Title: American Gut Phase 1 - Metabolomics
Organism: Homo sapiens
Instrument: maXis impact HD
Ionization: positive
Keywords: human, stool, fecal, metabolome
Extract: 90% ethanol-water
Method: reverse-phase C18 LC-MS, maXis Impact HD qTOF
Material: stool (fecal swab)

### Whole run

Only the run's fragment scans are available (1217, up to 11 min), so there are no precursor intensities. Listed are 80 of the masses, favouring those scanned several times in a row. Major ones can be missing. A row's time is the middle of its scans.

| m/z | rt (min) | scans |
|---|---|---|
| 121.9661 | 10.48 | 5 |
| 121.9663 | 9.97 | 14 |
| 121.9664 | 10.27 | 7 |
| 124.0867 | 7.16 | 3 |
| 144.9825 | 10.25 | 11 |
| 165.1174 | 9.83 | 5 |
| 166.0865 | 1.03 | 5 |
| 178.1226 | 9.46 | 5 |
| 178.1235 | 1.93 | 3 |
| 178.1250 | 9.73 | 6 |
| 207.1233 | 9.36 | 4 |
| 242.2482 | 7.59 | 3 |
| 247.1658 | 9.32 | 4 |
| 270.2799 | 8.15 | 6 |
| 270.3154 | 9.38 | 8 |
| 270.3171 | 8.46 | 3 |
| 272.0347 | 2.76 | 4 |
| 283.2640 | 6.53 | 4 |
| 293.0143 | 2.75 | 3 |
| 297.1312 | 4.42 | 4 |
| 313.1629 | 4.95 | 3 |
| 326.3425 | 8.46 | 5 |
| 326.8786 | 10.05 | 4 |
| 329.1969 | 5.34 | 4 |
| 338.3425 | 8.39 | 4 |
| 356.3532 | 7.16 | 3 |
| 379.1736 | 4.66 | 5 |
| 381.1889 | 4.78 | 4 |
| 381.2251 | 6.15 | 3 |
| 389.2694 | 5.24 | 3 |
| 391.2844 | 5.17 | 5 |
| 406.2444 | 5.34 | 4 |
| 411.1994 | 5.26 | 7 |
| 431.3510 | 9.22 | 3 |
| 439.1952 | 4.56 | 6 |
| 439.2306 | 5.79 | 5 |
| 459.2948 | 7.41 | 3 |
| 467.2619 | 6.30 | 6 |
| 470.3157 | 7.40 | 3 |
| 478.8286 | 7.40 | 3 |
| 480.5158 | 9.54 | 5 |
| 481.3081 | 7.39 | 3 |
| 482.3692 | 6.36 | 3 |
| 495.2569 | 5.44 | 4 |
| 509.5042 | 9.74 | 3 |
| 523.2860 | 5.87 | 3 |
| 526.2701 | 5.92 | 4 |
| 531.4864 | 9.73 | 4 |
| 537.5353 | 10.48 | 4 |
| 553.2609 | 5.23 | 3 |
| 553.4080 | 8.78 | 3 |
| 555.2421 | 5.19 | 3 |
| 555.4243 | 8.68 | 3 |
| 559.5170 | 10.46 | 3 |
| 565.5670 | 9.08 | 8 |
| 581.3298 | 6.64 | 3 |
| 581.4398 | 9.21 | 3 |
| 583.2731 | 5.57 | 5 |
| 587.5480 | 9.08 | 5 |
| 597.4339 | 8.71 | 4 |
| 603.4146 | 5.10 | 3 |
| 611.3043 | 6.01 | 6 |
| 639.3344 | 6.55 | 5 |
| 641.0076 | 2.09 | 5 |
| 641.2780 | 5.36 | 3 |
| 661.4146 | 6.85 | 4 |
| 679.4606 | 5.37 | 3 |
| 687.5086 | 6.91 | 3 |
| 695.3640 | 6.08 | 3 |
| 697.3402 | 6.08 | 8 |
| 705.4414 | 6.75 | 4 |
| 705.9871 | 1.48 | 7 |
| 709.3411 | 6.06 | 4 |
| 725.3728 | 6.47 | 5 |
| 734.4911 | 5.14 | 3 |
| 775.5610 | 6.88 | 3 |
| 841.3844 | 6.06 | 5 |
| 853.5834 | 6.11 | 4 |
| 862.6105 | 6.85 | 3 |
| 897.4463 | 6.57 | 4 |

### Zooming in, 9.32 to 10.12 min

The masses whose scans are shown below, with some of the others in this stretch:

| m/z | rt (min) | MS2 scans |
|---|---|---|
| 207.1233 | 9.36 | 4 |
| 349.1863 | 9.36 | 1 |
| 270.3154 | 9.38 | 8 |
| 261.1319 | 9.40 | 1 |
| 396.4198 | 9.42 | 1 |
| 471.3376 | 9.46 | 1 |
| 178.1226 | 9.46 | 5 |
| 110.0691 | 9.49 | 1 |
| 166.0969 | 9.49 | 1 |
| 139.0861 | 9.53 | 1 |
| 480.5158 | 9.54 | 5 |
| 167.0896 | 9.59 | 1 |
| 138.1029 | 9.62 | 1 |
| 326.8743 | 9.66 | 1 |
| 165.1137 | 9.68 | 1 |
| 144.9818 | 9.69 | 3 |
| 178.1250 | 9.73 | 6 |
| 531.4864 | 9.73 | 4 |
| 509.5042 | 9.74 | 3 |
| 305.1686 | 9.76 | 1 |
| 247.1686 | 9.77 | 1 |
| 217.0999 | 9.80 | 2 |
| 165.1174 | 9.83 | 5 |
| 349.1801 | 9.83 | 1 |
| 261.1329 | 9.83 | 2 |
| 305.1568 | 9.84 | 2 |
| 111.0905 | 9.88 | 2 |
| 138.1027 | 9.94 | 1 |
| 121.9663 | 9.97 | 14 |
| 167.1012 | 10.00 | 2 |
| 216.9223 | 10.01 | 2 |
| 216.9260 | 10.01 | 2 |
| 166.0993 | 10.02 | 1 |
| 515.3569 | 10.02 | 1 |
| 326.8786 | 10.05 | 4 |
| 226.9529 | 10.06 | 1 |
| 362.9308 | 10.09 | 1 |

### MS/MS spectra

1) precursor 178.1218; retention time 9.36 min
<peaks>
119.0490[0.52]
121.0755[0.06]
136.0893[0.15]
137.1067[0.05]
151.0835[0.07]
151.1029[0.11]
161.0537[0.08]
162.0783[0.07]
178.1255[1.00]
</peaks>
Mass differences fit C3H9N to 119.0490. Low-mass fragments fit 137.1067 C8H13N2+, 121.0755 C7H9N2+.

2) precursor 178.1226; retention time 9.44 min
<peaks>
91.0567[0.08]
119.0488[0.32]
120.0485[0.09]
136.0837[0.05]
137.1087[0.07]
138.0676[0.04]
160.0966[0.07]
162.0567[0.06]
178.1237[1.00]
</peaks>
Best ion formula, uncertain: C11H16NO+. A better scan would help confirm this.

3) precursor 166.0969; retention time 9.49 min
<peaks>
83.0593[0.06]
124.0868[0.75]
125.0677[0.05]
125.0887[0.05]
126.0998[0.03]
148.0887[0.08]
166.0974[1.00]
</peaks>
C8H12N3O+; most likely C8H11N3O as [M+H]+. No structure assigned. A better scan would help confirm this. Confidence 0.90.
Assigned peaks:
  83.0593 C4H7N2+ (loss of C4H5NO)
  124.0868 C6H10N3+ (loss of C2H2O)
  166.0974 precursor

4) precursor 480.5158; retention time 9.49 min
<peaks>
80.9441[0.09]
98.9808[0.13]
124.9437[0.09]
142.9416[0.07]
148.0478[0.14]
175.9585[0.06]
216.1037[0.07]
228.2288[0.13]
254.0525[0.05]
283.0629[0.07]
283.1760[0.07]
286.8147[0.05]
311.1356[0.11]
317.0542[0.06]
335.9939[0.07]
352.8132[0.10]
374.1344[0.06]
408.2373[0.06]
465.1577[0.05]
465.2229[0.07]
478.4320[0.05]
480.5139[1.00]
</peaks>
Best ion formula, uncertain: C32H66NO+. A better scan would help confirm this.

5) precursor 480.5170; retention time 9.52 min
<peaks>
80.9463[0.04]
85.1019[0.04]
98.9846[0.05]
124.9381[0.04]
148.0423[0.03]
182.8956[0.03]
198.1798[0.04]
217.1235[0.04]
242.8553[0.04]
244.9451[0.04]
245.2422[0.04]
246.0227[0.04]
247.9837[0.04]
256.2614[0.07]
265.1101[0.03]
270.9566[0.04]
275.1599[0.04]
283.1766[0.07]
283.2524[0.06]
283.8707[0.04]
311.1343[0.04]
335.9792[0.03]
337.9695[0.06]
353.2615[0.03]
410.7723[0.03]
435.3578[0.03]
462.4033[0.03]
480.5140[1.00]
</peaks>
Best ion formula, uncertain: C32H66NO+. A better scan would help confirm this.

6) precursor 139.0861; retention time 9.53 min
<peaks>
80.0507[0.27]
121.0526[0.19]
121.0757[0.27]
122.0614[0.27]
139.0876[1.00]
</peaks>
C7H11N2O+; most likely C7H10N2O as [M+H]+. No structure assigned.

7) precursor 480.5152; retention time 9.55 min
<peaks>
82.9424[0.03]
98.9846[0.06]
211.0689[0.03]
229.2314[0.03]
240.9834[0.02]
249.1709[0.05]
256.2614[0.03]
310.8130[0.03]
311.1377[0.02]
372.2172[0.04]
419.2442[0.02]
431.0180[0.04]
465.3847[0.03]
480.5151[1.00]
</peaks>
Best ion formula, uncertain: C32H66NO+. A better scan would help confirm this.

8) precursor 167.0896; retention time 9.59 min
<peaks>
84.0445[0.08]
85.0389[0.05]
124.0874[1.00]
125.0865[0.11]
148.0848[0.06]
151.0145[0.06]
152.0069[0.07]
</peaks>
The ion is C9H12NO2+. What was isolated is the M+1 isotope of that ion. Confidence 0.97.

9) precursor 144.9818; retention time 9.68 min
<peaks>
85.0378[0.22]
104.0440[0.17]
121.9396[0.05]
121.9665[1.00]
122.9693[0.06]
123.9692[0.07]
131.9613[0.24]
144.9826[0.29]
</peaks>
Reads as inorganic or metal-containing ion. Confidence 0.80.

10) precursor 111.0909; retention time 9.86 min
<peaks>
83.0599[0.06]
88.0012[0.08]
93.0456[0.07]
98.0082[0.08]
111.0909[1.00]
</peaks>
Best ion formula, uncertain: C6H11N2+.

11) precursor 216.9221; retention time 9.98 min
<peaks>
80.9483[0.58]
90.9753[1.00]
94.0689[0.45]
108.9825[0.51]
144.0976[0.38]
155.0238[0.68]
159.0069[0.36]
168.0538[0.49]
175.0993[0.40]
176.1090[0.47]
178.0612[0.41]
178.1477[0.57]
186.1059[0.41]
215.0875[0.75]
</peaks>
Probably not a sample metabolite as such: salt cluster ion, C2O2ClF3Na3+. A better scan would help confirm this. Confidence 0.94.

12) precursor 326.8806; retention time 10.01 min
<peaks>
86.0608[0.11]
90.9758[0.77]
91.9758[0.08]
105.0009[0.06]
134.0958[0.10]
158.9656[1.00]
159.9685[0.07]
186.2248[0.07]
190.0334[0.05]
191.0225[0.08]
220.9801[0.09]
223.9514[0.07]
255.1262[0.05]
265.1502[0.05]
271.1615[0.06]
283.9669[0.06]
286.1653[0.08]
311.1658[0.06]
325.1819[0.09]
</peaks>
Reads as inorganic or metal-containing ion. A better scan would help confirm this. Confidence 0.72.

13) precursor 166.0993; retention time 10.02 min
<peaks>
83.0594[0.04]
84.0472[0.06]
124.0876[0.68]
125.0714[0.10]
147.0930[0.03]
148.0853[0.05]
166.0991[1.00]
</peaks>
Formula candidates: C6H17NO2P+, score 0.10. Mass differences fit C2H2O to 124.0876. Low-mass fragments fit 125.0714 C6H9N2O+.

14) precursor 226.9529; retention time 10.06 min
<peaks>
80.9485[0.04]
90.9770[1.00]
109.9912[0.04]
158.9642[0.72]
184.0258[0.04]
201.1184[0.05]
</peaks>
Reads as salt cluster ion. Confidence 0.97.

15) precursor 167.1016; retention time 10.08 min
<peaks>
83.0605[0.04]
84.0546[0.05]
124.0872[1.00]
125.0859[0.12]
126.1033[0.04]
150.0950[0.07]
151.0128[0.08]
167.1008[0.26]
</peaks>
C8H12N3O+; most likely C8H11N3O as [M+H]+. No structure assigned. What was isolated is the M+1 isotope of that ion. Confidence 0.80.

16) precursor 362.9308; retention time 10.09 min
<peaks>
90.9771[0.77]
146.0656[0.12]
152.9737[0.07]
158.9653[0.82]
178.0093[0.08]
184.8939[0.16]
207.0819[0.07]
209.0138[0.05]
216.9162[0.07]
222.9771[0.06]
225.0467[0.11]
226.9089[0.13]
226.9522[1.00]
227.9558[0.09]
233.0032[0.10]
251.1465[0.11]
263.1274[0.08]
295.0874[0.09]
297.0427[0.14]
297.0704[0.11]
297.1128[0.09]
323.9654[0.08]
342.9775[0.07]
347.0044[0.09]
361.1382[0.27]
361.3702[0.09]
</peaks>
Probably not a sample metabolite as such: salt cluster ion, C2H9O10SNa6+. A better scan would help confirm this. Confidence 0.90.

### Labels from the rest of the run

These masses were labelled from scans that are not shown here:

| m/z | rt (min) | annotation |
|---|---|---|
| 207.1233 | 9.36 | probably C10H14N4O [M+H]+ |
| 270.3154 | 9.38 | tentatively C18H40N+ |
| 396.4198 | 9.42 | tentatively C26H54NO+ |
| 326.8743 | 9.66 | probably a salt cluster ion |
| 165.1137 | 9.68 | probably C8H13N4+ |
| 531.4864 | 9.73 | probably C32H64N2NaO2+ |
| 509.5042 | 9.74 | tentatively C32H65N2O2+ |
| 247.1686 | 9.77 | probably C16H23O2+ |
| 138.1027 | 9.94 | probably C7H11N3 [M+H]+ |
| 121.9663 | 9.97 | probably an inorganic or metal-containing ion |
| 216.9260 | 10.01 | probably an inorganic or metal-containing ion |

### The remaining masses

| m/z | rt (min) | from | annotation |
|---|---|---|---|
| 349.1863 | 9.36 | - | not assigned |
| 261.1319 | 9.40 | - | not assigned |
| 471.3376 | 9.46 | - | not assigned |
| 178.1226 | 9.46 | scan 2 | tentatively C11H16NO+ |
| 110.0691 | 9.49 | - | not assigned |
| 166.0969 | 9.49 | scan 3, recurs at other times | probably C8H11N3O [M+H]+ (perhaps background, or a peak's tail) |
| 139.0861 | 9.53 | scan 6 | probably C7H10N2O [M+H]+ |
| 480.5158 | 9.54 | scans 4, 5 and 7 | tentatively C32H66NO+ |
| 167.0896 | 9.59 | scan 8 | perhaps an isotope peak of C9H12NO2+ |
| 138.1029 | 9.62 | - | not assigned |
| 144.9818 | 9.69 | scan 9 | probably an inorganic or metal-containing ion |
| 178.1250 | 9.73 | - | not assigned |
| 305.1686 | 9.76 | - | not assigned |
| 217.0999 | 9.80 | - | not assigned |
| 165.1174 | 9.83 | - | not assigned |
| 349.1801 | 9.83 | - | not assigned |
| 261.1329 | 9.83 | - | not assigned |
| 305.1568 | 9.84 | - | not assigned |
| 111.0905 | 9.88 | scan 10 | tentatively C6H11N2+ |
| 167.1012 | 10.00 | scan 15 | perhaps an isotope peak of C8H12N3O+ |
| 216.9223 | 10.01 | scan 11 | probably a salt cluster ion |
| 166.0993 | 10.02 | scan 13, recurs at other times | not assigned (perhaps background, or a peak's tail) |
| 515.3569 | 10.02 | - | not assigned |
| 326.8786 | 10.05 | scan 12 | probably an inorganic or metal-containing ion |
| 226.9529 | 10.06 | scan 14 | probably a salt cluster ion |
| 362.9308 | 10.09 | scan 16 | probably a salt cluster ion |